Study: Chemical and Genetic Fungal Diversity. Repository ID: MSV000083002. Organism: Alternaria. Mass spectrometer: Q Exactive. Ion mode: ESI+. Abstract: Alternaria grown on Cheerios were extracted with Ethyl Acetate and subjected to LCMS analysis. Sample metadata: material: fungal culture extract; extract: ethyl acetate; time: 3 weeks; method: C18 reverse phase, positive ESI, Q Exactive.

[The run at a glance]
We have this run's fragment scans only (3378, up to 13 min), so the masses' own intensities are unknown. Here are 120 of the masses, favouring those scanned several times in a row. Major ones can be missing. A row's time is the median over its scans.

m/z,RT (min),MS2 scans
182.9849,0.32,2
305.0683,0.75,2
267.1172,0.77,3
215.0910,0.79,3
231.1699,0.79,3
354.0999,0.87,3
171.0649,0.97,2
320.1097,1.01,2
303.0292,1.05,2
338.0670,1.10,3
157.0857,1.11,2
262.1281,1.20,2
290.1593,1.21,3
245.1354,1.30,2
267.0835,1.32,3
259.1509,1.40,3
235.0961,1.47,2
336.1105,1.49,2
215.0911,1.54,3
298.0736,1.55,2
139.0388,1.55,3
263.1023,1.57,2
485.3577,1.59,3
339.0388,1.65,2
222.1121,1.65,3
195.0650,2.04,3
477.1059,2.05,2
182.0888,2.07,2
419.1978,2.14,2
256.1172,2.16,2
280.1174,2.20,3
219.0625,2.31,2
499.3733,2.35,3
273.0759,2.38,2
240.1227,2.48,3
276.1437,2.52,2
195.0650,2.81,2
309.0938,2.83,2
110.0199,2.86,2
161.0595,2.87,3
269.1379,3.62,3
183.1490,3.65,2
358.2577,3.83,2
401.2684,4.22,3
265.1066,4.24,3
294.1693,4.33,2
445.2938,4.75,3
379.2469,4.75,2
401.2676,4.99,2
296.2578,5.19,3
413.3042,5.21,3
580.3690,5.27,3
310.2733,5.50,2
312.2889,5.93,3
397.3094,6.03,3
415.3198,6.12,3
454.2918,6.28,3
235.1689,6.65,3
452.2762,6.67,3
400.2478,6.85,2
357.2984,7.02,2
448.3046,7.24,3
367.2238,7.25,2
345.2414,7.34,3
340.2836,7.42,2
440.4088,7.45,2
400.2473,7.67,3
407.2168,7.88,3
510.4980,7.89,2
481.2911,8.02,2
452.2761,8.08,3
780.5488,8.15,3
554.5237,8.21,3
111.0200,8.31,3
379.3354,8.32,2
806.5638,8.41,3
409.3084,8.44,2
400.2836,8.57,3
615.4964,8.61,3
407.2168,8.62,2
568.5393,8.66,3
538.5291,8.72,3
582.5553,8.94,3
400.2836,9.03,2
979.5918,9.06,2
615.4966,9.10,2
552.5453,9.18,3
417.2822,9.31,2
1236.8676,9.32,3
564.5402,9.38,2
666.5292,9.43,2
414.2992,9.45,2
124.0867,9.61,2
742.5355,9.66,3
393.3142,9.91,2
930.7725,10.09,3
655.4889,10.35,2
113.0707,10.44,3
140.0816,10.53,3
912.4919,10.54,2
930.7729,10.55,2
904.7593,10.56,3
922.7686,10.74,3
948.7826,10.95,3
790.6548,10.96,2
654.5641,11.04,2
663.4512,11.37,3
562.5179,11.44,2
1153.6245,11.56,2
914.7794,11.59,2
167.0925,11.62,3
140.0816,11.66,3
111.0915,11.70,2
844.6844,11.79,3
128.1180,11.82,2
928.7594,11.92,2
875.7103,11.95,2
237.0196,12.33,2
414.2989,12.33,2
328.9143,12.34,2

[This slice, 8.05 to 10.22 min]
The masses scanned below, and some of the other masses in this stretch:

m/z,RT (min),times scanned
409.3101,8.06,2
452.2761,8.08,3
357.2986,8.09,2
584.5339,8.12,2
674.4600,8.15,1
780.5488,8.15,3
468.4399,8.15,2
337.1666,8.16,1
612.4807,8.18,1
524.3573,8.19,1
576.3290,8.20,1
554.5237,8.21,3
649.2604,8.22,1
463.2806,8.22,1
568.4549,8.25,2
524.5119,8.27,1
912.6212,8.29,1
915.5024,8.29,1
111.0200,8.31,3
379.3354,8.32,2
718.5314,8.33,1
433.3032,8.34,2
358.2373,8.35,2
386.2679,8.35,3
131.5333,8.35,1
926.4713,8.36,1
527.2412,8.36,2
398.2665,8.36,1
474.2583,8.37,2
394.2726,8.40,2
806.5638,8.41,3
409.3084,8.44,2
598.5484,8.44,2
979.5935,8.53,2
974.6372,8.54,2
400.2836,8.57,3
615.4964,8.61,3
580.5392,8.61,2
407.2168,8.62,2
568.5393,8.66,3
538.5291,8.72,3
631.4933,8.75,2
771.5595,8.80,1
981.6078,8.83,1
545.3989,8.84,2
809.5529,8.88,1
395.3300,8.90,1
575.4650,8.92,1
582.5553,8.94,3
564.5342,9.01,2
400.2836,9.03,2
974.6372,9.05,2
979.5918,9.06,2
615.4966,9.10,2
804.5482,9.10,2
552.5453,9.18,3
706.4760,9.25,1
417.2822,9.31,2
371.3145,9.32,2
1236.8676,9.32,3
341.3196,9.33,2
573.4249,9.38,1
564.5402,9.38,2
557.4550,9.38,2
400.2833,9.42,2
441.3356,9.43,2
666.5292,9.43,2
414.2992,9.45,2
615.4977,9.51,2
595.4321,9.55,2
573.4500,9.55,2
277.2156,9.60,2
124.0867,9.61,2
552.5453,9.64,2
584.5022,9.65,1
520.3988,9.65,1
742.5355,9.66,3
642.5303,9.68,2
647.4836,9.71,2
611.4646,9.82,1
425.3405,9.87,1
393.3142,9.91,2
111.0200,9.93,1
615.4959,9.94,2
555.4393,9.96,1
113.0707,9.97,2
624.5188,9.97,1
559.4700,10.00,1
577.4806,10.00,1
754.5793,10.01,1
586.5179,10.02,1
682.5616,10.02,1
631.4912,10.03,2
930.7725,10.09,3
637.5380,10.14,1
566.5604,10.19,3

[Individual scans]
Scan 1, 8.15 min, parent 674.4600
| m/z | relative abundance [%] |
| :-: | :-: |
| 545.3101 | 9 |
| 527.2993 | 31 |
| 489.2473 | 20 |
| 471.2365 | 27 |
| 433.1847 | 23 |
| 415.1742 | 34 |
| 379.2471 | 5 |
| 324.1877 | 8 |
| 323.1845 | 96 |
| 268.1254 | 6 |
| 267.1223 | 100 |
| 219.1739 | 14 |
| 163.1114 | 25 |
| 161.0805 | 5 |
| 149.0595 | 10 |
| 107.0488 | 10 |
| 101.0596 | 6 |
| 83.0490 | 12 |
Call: [M+NH4]+ of C39H60O8, probably CC(C)(C)c1cc(CCC(=O)OCC(CO)(CO)COC(=O)CCc2cc(C(C)(C)C)c(O)c(C(C)(C)C)c2)cc(C(C)(C)C)c1O.
Candidates for C39H60O8 [M+NH4]+, with the chance of each: CC(C)(C)c1cc(CCC(=O)OCC(CO)(CO)COC(=O)CCc2cc(C(C)(C)C)c(O)c(C(C)(C)C)c2)cc(C(C)(C)C)c1O 77%; something else 23%
Annotated peaks: m/z 83.0490 C5H7O+; m/z 101.0596 C5H9O2+; m/z 107.0488 C7H7O+ hydroxybenzyl; m/z 149.0595 C9H9O2+; m/z 161.0805 C7H13O4+; m/z 163.1114 C11H15O+; m/z 219.1739 C15H23O+; m/z 267.1223 C14H19O5+; m/z 323.1845 C18H27O5+; m/z 379.2471 C22H35O5+; m/z 433.1847 C23H29O8+; m/z 489.2473 C27H37O8+; m/z 545.3101 C31H45O8+

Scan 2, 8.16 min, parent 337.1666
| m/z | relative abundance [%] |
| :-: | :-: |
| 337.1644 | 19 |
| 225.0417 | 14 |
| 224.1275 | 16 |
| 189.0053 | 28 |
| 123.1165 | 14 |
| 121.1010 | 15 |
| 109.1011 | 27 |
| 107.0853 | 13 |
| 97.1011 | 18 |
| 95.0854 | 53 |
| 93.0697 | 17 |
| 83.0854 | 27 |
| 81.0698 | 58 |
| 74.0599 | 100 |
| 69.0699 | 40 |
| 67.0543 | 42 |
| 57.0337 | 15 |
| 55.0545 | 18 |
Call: Likely nickel adduct ion: NiC18H31O2+. This scan alone may not settle the call.

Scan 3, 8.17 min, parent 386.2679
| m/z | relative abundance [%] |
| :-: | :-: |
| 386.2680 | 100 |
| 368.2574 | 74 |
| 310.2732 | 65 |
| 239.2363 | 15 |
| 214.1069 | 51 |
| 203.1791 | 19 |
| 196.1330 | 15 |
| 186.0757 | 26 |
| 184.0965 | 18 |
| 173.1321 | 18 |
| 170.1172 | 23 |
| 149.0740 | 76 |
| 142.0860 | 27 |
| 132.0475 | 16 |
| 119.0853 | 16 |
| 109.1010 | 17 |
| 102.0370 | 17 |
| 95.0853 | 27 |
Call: C24H36NO3+; most likely C24H35NO3 as [M+H]+. No structure assigned.
Annotated peaks: m/z 95.0853 C7H11+; m/z 109.1010 C8H13+; m/z 119.0853 C9H11+; m/z 142.0860 C7H12NO2+; m/z 170.1172 C9H16NO2+; m/z 173.1321 C13H17+; m/z 184.0965 C9H14NO3+; m/z 196.1330 C11H18NO2+; m/z 203.1791 C15H23+; m/z 239.2363 C16H31O+; m/z 368.2574 C24H34NO2+ (H2O lost); m/z 386.2680 C24H36NO3+ precursor

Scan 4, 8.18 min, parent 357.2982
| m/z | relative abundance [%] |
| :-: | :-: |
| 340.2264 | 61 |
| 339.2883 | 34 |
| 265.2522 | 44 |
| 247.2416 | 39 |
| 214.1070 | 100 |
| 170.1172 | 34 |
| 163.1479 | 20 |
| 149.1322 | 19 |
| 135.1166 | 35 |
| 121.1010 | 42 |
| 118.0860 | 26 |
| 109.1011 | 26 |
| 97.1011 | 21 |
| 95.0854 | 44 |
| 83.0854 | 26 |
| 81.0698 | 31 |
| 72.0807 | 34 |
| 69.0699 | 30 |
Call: Composition C21H41O4+; not identified further.
Annotated peaks: m/z 69.0699 C5H9+; m/z 81.0698 C6H9+; m/z 83.0854 C6H11+; m/z 95.0854 C7H11+; m/z 97.1011 C7H13+; m/z 109.1011 C8H13+; m/z 135.1166 C10H15+; m/z 149.1322 C11H17+; m/z 163.1479 C12H19+; m/z 247.2416 C18H31+; m/z 265.2522 C18H33O+ (C3H8O3 lost); m/z 339.2883 C21H39O3+ (H2O lost)

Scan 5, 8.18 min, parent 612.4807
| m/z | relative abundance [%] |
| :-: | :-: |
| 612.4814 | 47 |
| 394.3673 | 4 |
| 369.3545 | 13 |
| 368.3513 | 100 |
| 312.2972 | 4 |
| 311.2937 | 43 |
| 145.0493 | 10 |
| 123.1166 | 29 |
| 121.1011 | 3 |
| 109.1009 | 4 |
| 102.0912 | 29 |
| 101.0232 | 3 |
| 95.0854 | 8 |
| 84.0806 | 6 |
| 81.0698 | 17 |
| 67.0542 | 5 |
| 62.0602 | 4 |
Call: Tentative composition C35H66NO7+.
Candidates for C35H65NO7 [M+H]+, with the chance of each: CCCCCCCCCCCCCCCCCC(=O)OCCN1C(C)(C)CC(OC(=O)CCC(=O)OCCO)CC1(C)C (in silico) 20%; something else 80%
Annotated peaks: m/z 67.0542 C5H7+; m/z 81.0698 C6H9+; m/z 84.0806 C5H10N+; m/z 95.0854 C7H11+; m/z 102.0912 C5H12NO+; m/z 123.1166 C9H15+; m/z 145.0493 C6H9O4+; m/z 311.2937 C20H39O2+; m/z 368.3513 C23H46NO2+; m/z 394.3673 C25H48NO2+; m/z 612.4814 C35H66NO7+ precursor

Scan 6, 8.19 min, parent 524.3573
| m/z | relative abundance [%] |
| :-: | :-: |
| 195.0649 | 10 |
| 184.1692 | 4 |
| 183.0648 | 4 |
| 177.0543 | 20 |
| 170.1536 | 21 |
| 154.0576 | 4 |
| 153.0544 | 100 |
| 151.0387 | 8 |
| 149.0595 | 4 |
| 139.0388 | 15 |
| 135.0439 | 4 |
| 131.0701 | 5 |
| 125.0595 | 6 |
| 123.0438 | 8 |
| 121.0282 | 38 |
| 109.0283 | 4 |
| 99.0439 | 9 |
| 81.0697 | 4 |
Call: Tentative composition C29H50NO7+.
Annotated peaks: m/z 99.0439 C5H7O2+; m/z 121.0282 C7H5O2+; m/z 123.0438 C7H7O2+; m/z 125.0595 C7H9O2+; m/z 131.0701 C6H11O3+; m/z 135.0439 C8H7O2+; m/z 139.0388 C7H7O3+; m/z 149.0595 C9H9O2+; m/z 151.0387 C8H7O3+; m/z 153.0544 C8H9O3+; m/z 170.1536 C10H20NO+; m/z 177.0543 C10H9O3+; m/z 184.1692 C11H22NO+; m/z 195.0649 C10H11O4+

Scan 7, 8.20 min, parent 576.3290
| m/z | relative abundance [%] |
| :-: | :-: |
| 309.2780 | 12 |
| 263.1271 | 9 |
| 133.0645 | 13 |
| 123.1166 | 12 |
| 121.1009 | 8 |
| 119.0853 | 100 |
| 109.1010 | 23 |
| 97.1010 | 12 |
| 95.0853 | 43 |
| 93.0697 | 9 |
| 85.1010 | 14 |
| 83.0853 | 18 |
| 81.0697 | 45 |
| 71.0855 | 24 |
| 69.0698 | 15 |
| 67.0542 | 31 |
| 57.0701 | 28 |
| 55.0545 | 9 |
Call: Low-mass fragments fit 123.1166 C9H15+, 119.0853 C9H11+, 109.1010 C8H13+, 97.1010 C7H13+, 95.0853 C7H11+, 93.0697 C7H9+, 85.1010 C6H13+, 83.0853 C6H11+, 81.0697 C6H9+, 71.0855 C5H11+, 69.0698 C5H9+, 67.0542 C5H7+, 57.0701 C4H9+, 55.0545 C4H7+. Formula candidates: C28H51NO9P+ 0.47; C35H46NO6+ 0.09. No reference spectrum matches.

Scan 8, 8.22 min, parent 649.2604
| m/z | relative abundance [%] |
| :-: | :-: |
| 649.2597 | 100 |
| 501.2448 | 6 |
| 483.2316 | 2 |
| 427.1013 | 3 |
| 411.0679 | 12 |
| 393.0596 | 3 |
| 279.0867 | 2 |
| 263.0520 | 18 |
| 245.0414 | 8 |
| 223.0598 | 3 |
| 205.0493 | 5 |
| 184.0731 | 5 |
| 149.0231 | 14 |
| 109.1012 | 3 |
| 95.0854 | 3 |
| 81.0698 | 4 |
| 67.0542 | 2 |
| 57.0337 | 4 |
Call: C34H42NaO11+; most likely C34H42O11 as [M+Na]+. No structure assigned.
Annotated peaks: m/z 57.0337 C3H5O+; m/z 67.0542 C5H7+; m/z 81.0698 C6H9+; m/z 95.0854 C7H11+; m/z 109.1012 C8H13+; m/z 149.0231 C8H5O3+; m/z 205.0493 C11H9O4+; m/z 223.0598 C11H11O5+; m/z 245.0414 C11H10NaO5+; m/z 263.0520 C11H12NaO6+; m/z 279.0867 C14H15O6+; m/z 393.0596 C21H13O8+; m/z 411.0679 C19H16NaO9+; m/z 427.1013 C22H19O9+; m/z 501.2448 C26H38NaO8+; m/z 649.2597 C34H42NaO11+ precursor

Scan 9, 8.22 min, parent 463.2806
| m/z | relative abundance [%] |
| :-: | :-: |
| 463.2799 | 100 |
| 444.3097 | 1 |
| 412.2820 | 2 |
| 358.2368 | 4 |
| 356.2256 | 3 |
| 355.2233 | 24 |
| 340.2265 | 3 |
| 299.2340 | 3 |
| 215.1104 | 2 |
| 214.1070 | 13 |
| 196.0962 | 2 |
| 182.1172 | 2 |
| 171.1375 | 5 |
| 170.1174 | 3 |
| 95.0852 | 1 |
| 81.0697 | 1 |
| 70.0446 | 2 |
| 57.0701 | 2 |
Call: C28H40NaO4+; most likely C28H40O4 as [M+Na]+. No structure assigned.
Annotated peaks: m/z 57.0701 C4H9+; m/z 81.0697 C6H9+; m/z 95.0852 C7H11+; m/z 171.1375 C10H19O2+; m/z 299.2340 C19H32NaO+; m/z 355.2233 C21H32NaO3+; m/z 463.2799 C28H40NaO4+ precursor

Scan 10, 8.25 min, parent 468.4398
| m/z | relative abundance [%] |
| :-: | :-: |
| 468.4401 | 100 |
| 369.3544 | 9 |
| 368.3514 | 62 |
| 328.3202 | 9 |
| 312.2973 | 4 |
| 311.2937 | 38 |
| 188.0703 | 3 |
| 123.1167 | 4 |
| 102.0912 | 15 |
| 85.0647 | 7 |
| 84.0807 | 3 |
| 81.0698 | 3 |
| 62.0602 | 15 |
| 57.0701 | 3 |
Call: [M+H]+ of C29H57NO3; probably CCCCCCCCCCCCCCCCCC(=O)OCCN1C(C)(C)CC(O)CC1(C)C or a near isomer.
Annotated peaks: m/z 57.0701 C4H9+; m/z 62.0602 C2H8NO+; m/z 81.0698 C6H9+; m/z 84.0807 C5H10N+; m/z 85.0647 C5H9O+; m/z 102.0912 C5H12NO+; m/z 123.1167 C9H15+; m/z 311.2937 C20H39O2+; m/z 328.3202 C20H42NO2+; m/z 368.3514 C23H46NO2+; m/z 468.4401 C29H58NO3+ precursor

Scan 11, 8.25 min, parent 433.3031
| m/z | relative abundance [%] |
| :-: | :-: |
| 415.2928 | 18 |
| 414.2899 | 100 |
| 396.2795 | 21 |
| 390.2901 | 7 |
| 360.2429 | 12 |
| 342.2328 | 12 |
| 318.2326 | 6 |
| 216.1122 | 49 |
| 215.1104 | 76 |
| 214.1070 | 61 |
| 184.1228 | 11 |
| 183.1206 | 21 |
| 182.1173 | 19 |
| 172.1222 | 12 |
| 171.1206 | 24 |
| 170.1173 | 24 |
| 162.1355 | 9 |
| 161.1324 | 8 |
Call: Low-mass fragments fit 170.1173 C9H16NO2+, 161.1324 C12H17+. No confident formula. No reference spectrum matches.

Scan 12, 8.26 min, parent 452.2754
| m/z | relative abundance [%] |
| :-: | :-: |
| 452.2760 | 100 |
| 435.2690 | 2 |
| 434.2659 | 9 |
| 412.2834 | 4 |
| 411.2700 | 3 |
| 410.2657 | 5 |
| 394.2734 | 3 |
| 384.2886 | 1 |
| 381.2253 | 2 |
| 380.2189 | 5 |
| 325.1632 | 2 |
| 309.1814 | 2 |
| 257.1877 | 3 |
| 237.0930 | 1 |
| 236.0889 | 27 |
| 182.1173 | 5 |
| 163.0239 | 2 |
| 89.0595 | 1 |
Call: [M+Na]+ of C26H39NO4; a weak lead is Antibiotic PF 1052, CCC(C)C1C(=O)C(=C(O)C2C3C(C)CC(C)CC3C=CC2C2(C)OC2C)C(=O)N1C or something close to it. This scan alone may not settle the call.
Annotated peaks: m/z 182.1173 C10H16NO2+; m/z 236.0889 C10H15NNaO4+; m/z 257.1877 C16H26NaO+; m/z 309.1814 C19H26NaO2+; m/z 380.2189 C22H31NNaO3+ (C4H8O lost); m/z 384.2886 C25H38NO2+ (CHNaO2 lost); m/z 394.2734 C26H36NO2+; m/z 410.2657 C24H37NNaO3+ (C2H2O lost); m/z 412.2834 C26H38NO3+ (HNaO lost); m/z 434.2659 C26H37NNaO3+ (H2O lost); m/z 452.2760 C26H39NNaO4+ precursor

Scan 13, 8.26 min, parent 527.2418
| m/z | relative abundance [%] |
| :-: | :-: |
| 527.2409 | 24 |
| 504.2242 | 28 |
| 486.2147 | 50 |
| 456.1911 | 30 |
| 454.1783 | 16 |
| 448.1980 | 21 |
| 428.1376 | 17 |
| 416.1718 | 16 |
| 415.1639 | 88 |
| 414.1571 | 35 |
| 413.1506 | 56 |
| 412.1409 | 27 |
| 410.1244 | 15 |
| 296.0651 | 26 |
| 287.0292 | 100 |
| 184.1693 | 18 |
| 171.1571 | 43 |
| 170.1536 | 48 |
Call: Low-mass fragments fit 170.1536 C10H20NO+. No confident formula. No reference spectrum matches.

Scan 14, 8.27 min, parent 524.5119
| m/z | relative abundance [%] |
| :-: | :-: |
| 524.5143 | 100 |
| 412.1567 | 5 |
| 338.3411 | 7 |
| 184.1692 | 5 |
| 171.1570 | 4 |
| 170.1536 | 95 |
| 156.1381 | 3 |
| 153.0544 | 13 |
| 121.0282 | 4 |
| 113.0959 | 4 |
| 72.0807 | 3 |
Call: C32H66N3O2+; most likely C32H65N3O2 as [M+H]+. No structure assigned.
Annotated peaks: m/z 113.0959 C7H13O+; m/z 121.0282 C7H5O2+; m/z 170.1536 C10H20NO+; m/z 184.1692 C11H22NO+; m/z 338.3411 C22H44NO+; m/z 524.5143 C32H66N3O2+ precursor

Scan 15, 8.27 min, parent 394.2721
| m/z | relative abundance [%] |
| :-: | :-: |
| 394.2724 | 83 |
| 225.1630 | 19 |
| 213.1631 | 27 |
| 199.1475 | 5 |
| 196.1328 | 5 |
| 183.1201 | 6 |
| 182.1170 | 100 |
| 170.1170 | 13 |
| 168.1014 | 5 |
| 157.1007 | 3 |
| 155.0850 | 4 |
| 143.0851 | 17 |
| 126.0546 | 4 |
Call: Tentative composition C26H36NO2+.
Annotated peaks: m/z 143.0851 C11H11+; m/z 155.0850 C12H11+; m/z 168.1014 C9H14NO2+; m/z 170.1170 C9H16NO2+; m/z 182.1170 C10H16NO2+; m/z 196.1328 C11H18NO2+; m/z 199.1475 C15H19+; m/z 213.1631 C16H21+; m/z 225.1630 C17H21+; m/z 394.2724 C26H36NO2+ precursor

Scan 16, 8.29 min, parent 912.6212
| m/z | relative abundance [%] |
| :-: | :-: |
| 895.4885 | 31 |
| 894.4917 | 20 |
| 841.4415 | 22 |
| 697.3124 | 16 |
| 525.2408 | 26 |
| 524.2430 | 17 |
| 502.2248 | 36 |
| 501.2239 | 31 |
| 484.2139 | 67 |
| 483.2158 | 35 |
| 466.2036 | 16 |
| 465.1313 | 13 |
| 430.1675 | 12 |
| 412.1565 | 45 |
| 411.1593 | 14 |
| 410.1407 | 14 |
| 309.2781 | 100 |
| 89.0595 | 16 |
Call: Tentative composition C46H90NO16+. This scan alone may not settle the call.
Annotated peaks: m/z 89.0595 C4H9O2+; m/z 309.2781 C20H37O2+; m/z 410.1407 C16H26O12+•; m/z 411.1593 C27H23O4+; m/z 466.2036 C20H34O12+•; m/z 525.2408 C22H39NO13+•

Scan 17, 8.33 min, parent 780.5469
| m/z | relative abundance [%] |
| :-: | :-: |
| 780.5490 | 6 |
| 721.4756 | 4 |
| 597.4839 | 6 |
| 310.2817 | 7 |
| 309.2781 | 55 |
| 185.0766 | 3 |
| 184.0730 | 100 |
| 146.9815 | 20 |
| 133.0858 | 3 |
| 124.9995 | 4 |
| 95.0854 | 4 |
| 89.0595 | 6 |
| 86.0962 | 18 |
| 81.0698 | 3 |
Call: Tentative composition C42H80NNaO8P+.
Annotated peaks: m/z 86.0962 C5H12N+; m/z 146.9815 C2H5NaO4P+; m/z 309.2781 C20H37O2+; m/z 721.4756 C39H71NaO8P+ (C3H9N lost); m/z 780.5490 C42H80NNaO8P+ precursor

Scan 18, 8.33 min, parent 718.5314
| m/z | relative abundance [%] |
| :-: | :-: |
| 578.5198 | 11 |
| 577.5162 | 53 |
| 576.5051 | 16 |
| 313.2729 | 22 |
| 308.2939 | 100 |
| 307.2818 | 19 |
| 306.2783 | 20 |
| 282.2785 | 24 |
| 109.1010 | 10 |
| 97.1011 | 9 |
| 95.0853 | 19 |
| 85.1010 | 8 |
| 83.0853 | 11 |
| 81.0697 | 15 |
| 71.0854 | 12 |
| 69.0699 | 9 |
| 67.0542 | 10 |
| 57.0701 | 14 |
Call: Low-mass fragments fit 109.1010 C8H13+, 97.1011 C7H13+, 95.0853 C7H11+, 85.1010 C6H13+, 83.0853 C6H11+, 81.0697 C6H9+, 71.0854 C5H11+, 69.0699 C5H9+, 67.0542 C5H7+, 57.0701 C4H9+. No confident formula. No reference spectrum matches.

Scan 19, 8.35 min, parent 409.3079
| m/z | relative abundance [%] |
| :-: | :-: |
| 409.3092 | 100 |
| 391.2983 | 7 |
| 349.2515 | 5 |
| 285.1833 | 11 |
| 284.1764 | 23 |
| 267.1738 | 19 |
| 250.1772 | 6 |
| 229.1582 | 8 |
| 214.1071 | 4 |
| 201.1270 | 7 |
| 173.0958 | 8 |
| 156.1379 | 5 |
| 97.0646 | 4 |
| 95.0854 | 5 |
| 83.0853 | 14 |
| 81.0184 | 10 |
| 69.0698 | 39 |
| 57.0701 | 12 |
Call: Tentative composition C28H41O2+.
Annotated peaks: m/z 57.0701 C4H9+; m/z 69.0698 C5H9+; m/z 83.0853 C6H11+; m/z 95.0854 C7H11+; m/z 97.0646 C6H9O+; m/z 173.0958 C12H13O+; m/z 201.1270 C14H17O+; m/z 229.1582 C16H21O+; m/z 267.1738 C19H23O+; m/z 284.1764 C19H24O2+•; m/z 349.2515 C25H33O+ (C3H8O lost); m/z 391.2983 C28H39O+ (H2O lost); m/z 409.3092 C28H41O2+ precursor

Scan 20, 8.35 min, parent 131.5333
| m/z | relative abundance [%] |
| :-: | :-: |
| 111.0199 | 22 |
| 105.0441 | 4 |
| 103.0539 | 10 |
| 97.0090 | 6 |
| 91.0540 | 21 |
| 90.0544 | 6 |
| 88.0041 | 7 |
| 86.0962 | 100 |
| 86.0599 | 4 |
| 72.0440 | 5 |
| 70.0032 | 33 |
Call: No confident formula. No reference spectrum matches.

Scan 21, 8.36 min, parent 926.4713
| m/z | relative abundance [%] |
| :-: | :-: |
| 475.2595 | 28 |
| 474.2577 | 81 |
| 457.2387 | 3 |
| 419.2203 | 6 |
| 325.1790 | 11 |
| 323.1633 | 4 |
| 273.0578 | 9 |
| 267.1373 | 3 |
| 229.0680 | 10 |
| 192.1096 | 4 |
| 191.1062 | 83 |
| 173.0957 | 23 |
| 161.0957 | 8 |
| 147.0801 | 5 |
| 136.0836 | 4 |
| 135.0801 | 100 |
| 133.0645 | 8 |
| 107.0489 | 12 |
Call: Low-mass fragments fit 135.0801 C9H11O+, 107.0489 C7H7O+. No confident formula. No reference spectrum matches.

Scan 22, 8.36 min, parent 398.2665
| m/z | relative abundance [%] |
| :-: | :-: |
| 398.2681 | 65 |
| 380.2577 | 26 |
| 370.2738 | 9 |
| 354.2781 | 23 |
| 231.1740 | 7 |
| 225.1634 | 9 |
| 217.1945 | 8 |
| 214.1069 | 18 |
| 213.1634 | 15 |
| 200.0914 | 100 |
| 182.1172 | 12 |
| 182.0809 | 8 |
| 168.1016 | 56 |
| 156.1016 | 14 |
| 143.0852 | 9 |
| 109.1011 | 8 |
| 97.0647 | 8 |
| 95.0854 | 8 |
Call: Tentative composition C25H36NO3+.
Candidates, with the chance of each: CC1CC(C)C2C(C=CC(C3(C)OC3C)C2C(=O)C2=C(O)C(C(C)C)N(C)C2=O)C1 as [M+H-H2O]+ 14%; CC=C(C)C1C(C)=CC2C=CCC(C)C2C1C(O)=C1C(=O)C(C(C)C)N(C)C1=O as [M+H]+ (in silico) 4%; something else 82%
Annotated peaks: m/z 95.0854 C7H11+; m/z 97.0647 C6H9O+; m/z 109.1011 C8H13+; m/z 143.0852 C11H11+; m/z 156.1016 C8H14NO2+; m/z 168.1016 C9H14NO2+; m/z 182.0809 C9H12NO3+; m/z 182.1172 C10H16NO2+; m/z 213.1634 C16H21+; m/z 217.1945 C16H25+; m/z 225.1634 C17H21+; m/z 231.1740 C16H23O+; m/z 354.2781 C24H36NO+ (CO2 lost); m/z 370.2738 C24H36NO2+ (CO lost); m/z 380.2577 C25H34NO2+ (H2O lost); m/z 398.2681 C25H36NO3+ precursor

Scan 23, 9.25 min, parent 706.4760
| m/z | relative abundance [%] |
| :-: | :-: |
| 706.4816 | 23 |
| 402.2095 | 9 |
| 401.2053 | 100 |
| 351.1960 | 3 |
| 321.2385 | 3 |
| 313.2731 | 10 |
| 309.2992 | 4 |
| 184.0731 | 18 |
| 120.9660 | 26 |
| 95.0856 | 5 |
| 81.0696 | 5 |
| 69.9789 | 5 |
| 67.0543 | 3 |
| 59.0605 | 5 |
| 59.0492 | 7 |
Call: Low-mass fragments fit 95.0856 C7H11+, 81.0696 C6H9+, 59.0605 C2H7N2+, 59.0492 C3H7O+. No confident formula. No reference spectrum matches.

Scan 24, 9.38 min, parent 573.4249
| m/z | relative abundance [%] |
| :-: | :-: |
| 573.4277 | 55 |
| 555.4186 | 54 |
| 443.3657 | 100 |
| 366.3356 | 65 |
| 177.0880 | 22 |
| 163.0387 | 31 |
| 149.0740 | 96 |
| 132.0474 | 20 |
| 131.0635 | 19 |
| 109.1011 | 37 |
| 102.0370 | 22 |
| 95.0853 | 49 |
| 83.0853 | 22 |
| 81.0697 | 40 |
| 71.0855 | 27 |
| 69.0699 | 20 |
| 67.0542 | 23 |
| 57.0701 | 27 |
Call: Low-mass fragments fit 109.1011 C8H13+, 95.0853 C7H11+, 83.0853 C6H11+, 81.0697 C6H9+, 71.0855 C5H11+, 69.0699 C5H9+, 67.0542 C5H7+, 57.0701 C4H9+. No confident formula. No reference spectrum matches.

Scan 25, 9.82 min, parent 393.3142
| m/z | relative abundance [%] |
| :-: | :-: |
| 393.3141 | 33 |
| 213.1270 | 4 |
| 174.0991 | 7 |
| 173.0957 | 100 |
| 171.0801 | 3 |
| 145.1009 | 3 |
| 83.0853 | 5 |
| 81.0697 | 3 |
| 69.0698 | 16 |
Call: C28H41O+; most likely C28H40O as [M+H]+. No structure assigned. Class: Steroids and steroid derivatives.
Annotated peaks: m/z 69.0698 C5H9+; m/z 83.0853 C6H11+; m/z 173.0957 C12H13O+; m/z 393.3141 C28H41O+ precursor

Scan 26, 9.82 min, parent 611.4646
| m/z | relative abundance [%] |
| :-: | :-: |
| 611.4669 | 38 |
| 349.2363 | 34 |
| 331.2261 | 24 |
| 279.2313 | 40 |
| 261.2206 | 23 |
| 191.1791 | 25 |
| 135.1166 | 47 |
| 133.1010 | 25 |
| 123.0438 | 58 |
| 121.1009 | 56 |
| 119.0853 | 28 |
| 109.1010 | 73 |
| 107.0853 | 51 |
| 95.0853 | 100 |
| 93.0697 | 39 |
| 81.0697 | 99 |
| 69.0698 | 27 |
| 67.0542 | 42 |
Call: Tentative composition C39H63O5+. This ion alone may not settle the call.
Annotated peaks: m/z 67.0542 C5H7+; m/z 69.0698 C5H9+; m/z 81.0697 C6H9+; m/z 93.0697 C7H9+; m/z 95.0853 C7H11+; m/z 107.0853 C8H11+; m/z 109.1010 C8H13+; m/z 119.0853 C9H11+; m/z 123.0438 C7H7O2+; m/z 133.1010 C10H13+; m/z 135.1166 C10H15+; m/z 191.1791 C14H23+; m/z 261.2206 C18H29O+; m/z 279.2313 C18H31O2+; m/z 331.2261 C21H31O3+; m/z 349.2363 C21H33O4+; m/z 611.4669 C39H63O5+ precursor

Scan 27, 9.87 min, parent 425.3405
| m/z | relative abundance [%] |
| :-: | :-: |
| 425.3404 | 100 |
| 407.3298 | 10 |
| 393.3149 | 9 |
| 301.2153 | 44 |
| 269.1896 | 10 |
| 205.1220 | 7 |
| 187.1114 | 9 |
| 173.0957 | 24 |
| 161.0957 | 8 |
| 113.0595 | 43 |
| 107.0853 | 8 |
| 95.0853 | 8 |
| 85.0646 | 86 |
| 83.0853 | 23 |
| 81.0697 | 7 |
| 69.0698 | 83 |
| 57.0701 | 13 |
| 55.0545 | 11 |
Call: C29H45O2+; most likely C29H44O2 as [M+H]+. No structure assigned.
Annotated peaks: m/z 55.0545 C4H7+; m/z 57.0701 C4H9+; m/z 69.0698 C5H9+; m/z 81.0697 C6H9+; m/z 83.0853 C6H11+; m/z 85.0646 C5H9O+; m/z 95.0853 C7H11+; m/z 107.0853 C8H11+; m/z 113.0595 C6H9O2+; m/z 161.0957 C11H13O+; m/z 173.0957 C12H13O+; m/z 187.1114 C13H15O+; m/z 205.1220 C13H17O2+; m/z 269.1896 C19H25O+; m/z 301.2153 C20H29O2+; m/z 393.3149 C28H41O+ (CH4O lost); m/z 407.3298 C29H43O+ (H2O lost); m/z 425.3404 C29H45O2+ precursor

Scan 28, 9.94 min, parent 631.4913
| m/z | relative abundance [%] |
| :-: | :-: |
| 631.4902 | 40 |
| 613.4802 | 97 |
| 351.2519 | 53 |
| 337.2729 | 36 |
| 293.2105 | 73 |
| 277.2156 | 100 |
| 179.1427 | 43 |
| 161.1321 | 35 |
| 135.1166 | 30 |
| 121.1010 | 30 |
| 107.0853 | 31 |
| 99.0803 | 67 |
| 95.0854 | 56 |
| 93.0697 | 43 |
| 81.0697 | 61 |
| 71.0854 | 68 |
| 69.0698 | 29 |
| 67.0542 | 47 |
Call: Composition C39H67O6+; not identified further.
Annotated peaks: m/z 67.0542 C5H7+; m/z 69.0698 C5H9+; m/z 71.0854 C5H11+; m/z 81.0697 C6H9+; m/z 93.0697 C7H9+; m/z 95.0854 C7H11+; m/z 99.0803 C6H11O+; m/z 107.0853 C8H11+; m/z 135.1166 C10H15+; m/z 161.1321 C12H17+; m/z 179.1427 C12H19O+; m/z 277.2156 C18H29O2+; m/z 293.2105 C18H29O3+; m/z 337.2729 C21H37O3+; m/z 351.2519 C21H35O4+; m/z 613.4802 C39H65O5+ (H2O lost); m/z 631.4902 C39H67O6+ precursor

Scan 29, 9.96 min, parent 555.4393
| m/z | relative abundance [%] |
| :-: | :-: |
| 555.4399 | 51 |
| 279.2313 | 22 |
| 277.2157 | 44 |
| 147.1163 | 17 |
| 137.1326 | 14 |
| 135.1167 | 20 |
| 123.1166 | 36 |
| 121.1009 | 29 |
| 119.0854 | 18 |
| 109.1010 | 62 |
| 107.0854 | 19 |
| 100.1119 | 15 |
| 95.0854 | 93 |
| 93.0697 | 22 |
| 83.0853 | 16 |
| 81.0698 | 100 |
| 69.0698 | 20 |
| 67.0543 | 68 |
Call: Tentative composition C36H59O4+. This ion alone may not settle the call.
Annotated peaks: m/z 67.0543 C5H7+; m/z 69.0698 C5H9+; m/z 81.0698 C6H9+; m/z 83.0853 C6H11+; m/z 93.0697 C7H9+; m/z 95.0854 C7H11+; m/z 107.0854 C8H11+; m/z 109.1010 C8H13+; m/z 119.0854 C9H11+; m/z 123.1166 C9H15+; m/z 135.1167 C10H15+; m/z 137.1326 C10H17+; m/z 147.1163 C11H15+; m/z 277.2157 C18H29O2+; m/z 279.2313 C18H31O2+; m/z 555.4399 C36H59O4+ precursor

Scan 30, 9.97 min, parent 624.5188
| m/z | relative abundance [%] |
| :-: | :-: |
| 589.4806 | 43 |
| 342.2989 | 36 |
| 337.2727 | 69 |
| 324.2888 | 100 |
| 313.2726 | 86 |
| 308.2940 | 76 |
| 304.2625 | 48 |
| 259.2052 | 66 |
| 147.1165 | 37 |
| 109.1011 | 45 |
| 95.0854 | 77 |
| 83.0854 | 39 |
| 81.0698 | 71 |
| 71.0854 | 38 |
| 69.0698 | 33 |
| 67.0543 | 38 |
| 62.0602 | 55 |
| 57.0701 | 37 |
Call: Tentative composition C37H70NO6+.
Annotated peaks: m/z 57.0701 C4H9+; m/z 67.0543 C5H7+; m/z 69.0698 C5H9+; m/z 71.0854 C5H11+; m/z 81.0698 C6H9+; m/z 83.0854 C6H11+; m/z 95.0854 C7H11+; m/z 109.1011 C8H13+; m/z 147.1165 C11H15+; m/z 259.2052 C18H27O+; m/z 304.2625 C20H34NO+; m/z 308.2940 C20H38NO+; m/z 313.2726 C19H37O3+; m/z 324.2888 C20H38NO2+; m/z 337.2727 C21H37O3+; m/z 342.2989 C20H40NO3+; m/z 589.4806 C37H65O5+ (H2O + NH3 lost)

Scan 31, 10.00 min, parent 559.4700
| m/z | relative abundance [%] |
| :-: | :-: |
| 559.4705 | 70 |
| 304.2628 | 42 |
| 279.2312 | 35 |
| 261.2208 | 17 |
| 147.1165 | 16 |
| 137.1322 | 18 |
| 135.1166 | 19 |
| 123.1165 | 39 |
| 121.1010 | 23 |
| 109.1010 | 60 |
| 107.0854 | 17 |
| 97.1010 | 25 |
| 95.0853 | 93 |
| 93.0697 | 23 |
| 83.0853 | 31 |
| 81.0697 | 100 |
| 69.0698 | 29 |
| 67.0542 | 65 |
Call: Tentative composition C36H63O4+.
Annotated peaks: m/z 67.0542 C5H7+; m/z 69.0698 C5H9+; m/z 81.0697 C6H9+; m/z 83.0853 C6H11+; m/z 93.0697 C7H9+; m/z 95.0853 C7H11+; m/z 97.1010 C7H13+; m/z 107.0854 C8H11+; m/z 109.1010 C8H13+; m/z 123.1165 C9H15+; m/z 135.1166 C10H15+; m/z 137.1322 C10H17+; m/z 147.1165 C11H15+; m/z 261.2208 C18H29O+; m/z 279.2312 C18H31O2+; m/z 559.4705 C36H63O4+ precursor

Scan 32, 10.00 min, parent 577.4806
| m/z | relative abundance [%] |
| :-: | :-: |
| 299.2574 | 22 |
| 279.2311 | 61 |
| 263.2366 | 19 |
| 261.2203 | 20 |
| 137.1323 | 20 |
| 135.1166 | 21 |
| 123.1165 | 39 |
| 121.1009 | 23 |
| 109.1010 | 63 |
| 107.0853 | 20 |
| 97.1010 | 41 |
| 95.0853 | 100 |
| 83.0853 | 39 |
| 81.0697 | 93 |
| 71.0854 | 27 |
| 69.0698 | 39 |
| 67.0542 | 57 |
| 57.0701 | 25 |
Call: Tentative composition C36H65O5+. This ion alone may not settle the call.
Annotated peaks: m/z 57.0701 C4H9+; m/z 67.0542 C5H7+; m/z 69.0698 C5H9+; m/z 71.0854 C5H11+; m/z 81.0697 C6H9+; m/z 83.0853 C6H11+; m/z 95.0853 C7H11+; m/z 97.1010 C7H13+; m/z 107.0853 C8H11+; m/z 109.1010 C8H13+; m/z 123.1165 C9H15+; m/z 135.1166 C10H15+; m/z 137.1323 C10H17+; m/z 261.2203 C18H29O+; m/z 263.2366 C18H31O+; m/z 279.2311 C18H31O2+; m/z 299.2574 C18H35O3+

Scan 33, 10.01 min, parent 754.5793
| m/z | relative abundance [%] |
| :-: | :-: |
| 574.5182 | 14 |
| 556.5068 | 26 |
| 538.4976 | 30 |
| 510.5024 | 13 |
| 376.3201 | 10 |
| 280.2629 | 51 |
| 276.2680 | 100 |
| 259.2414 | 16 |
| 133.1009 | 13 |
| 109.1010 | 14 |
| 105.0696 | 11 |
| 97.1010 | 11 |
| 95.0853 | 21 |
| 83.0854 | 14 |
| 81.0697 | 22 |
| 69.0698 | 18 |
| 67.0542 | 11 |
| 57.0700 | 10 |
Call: C43H80NO9+; most likely C43H79NO9 as [M+H]+. No structure assigned.
Annotated peaks: m/z 57.0700 C4H9+; m/z 67.0542 C5H7+; m/z 69.0698 C5H9+; m/z 81.0697 C6H9+; m/z 83.0854 C6H11+; m/z 95.0853 C7H11+; m/z 97.1010 C7H13+; m/z 105.0696 C8H9+; m/z 109.1010 C8H13+; m/z 133.1009 C10H13+; m/z 259.2414 C19H31+; m/z 276.2680 C19H34N+; m/z 280.2629 C18H34NO+; m/z 376.3201 C24H42NO2+; m/z 510.5024 C36H64N+; m/z 556.5068 C37H66NO2+; m/z 574.5182 C37H68NO3+

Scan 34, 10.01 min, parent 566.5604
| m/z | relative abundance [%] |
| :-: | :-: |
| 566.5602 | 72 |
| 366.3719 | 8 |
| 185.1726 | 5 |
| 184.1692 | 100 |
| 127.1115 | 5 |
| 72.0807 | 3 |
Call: C35H72N3O2+; most likely C35H71N3O2 as [M+H]+. No structure assigned.
Candidates for C35H71N3O2 [M+H]+, with the chance of each: CCCCCCCCCCCCCCCCCCCC(=O)NCCCCNCCCNC(=O)CCCCCCC (in silico) 14%; something else 86%
Annotated peaks: m/z 127.1115 C8H15O+; m/z 184.1692 C11H22NO+; m/z 366.3719 C24H48NO+; m/z 566.5602 C35H72N3O2+ precursor

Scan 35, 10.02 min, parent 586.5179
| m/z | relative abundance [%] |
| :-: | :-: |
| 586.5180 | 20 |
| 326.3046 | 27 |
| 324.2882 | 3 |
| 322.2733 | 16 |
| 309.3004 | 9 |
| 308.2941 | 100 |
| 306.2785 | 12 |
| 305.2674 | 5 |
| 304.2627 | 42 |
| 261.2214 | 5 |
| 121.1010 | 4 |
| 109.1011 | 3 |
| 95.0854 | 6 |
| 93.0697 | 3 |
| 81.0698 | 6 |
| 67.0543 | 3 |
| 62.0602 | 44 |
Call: Tentative composition C38H68NO3+.
Annotated peaks: m/z 62.0602 C2H8NO+; m/z 81.0698 C6H9+; m/z 95.0854 C7H11+; m/z 261.2214 C18H29O+; m/z 304.2627 C20H34NO+; m/z 306.2785 C20H36NO+; m/z 308.2941 C20H38NO+; m/z 322.2733 C20H36NO2+; m/z 326.3046 C20H40NO2+; m/z 586.5180 C38H68NO3+ precursor

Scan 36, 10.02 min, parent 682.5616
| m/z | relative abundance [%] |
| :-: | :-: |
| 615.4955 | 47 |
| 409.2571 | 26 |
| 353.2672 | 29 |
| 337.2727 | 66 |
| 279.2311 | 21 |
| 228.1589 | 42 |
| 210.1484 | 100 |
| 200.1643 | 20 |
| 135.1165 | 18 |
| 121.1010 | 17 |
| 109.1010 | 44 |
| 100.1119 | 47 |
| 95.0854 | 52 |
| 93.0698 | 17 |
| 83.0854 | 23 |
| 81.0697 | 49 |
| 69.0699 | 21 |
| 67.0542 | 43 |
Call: Composition C40H76NO7+; not identified further.
Annotated peaks: m/z 67.0542 C5H7+; m/z 69.0699 C5H9+; m/z 81.0697 C6H9+; m/z 83.0854 C6H11+; m/z 93.0698 C7H9+; m/z 95.0854 C7H11+; m/z 109.1010 C8H13+; m/z 135.1165 C10H15+; m/z 200.1643 C11H22NO2+; m/z 210.1484 C12H20NO2+; m/z 228.1589 C12H22NO3+; m/z 279.2311 C18H31O2+; m/z 337.2727 C21H37O3+; m/z 353.2672 C21H37O4+; m/z 615.4955 C39H67O5+

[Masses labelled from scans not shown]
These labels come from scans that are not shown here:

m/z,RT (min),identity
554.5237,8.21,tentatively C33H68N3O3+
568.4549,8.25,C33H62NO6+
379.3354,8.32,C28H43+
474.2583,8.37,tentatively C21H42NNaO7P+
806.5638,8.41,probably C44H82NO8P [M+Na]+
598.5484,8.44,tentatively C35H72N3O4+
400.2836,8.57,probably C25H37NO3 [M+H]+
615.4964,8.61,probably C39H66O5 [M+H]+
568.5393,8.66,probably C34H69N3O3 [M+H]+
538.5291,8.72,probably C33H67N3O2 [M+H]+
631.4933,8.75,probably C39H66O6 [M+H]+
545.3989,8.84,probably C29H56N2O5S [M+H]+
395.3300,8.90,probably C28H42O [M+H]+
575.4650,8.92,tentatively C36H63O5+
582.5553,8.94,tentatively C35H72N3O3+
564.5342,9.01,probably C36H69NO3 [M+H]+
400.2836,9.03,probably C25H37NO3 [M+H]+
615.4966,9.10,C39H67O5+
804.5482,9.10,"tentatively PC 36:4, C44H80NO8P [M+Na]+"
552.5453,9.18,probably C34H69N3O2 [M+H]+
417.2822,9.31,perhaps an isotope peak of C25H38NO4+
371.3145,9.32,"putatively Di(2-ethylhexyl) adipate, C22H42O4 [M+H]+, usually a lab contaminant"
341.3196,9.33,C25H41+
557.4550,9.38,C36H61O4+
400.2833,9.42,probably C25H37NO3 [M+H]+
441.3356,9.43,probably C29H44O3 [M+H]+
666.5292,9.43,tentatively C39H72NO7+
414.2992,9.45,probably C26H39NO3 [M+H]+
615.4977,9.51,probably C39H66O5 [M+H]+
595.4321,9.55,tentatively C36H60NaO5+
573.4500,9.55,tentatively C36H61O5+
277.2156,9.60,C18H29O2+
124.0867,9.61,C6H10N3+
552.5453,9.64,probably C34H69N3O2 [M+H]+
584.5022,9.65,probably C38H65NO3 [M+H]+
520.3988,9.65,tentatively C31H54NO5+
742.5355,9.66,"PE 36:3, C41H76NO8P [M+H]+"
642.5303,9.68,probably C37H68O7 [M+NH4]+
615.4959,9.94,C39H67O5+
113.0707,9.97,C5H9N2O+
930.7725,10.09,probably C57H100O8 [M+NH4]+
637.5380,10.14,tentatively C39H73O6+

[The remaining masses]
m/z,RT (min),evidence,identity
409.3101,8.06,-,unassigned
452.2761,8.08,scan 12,"tentatively Antibiotic PF 1052 or an isomer, C26H39NO4 [M+Na]+"
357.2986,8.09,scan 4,C21H41O4+
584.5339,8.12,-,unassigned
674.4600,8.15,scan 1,"likely CC(C)(C)c1cc(CCC(=O)OCC(CO)(CO)COC(=O)CCc2cc(C(C)(C)C)c(O)c(C(C)(C)C)c2)cc(C(C)(C)C)c1O, C39H60O8 [M+NH4]+, usually a lab contaminant"
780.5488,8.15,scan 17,tentatively C42H80NNaO8P+
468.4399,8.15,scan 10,"likely CCCCCCCCCCCCCCCCCC(=O)OCCN1C(C)(C)CC(O)CC1(C)C or an isomer, C29H57NO3 [M+H]+, usually a lab contaminant"
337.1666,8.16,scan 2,probably a nickel adduct ion
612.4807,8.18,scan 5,tentatively C35H66NO7+
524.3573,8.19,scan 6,tentatively C29H50NO7+
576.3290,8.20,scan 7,unassigned
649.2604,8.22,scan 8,probably C34H42O11 [M+Na]+
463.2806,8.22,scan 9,probably C28H40O4 [M+Na]+
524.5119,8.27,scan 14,probably C32H65N3O2 [M+H]+
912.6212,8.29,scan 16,tentatively C46H90NO16+
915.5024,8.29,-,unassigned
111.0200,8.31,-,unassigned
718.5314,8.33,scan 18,unassigned
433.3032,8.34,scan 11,unassigned
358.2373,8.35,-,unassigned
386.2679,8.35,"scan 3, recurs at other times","probably C24H35NO3 [M+H]+ (perhaps background, or a peak's tail)"
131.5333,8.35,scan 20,unassigned
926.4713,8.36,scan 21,unassigned
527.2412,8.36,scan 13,unassigned
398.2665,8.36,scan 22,tentatively C25H36NO3+
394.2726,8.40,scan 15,tentatively C26H36NO2+
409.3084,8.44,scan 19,tentatively C28H41O2+
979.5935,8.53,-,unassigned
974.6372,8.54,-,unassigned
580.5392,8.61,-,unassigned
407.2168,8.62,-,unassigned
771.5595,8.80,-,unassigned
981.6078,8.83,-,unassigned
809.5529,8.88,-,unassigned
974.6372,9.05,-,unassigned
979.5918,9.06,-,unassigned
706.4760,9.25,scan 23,unassigned
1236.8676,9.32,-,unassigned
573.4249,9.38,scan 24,unassigned
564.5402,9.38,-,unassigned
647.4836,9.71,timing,probably [M+Na]+ of the molecule that gives 642.5303 (C37H68O7)
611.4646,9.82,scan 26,tentatively C39H63O5+
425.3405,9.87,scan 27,probably C29H44O2 [M+H]+
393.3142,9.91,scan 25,probably C28H40O [M+H]+
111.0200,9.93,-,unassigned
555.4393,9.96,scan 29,tentatively C36H59O4+
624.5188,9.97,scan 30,tentatively C37H70NO6+
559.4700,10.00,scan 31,tentatively C36H63O4+
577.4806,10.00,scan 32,tentatively C36H65O5+
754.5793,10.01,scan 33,probably C43H79NO9 [M+H]+
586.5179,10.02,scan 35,tentatively C38H68NO3+
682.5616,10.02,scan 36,C40H76NO7+
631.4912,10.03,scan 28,C39H67O6+
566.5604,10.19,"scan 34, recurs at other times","probably C35H71N3O2 [M+H]+ (perhaps background, or a peak's tail)"

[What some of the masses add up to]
- At 9.68 min, 2 masses probably come from one molecule, C37H68O7: 642.5303 [M+NH4]+ and 647.4836 [M+Na]+.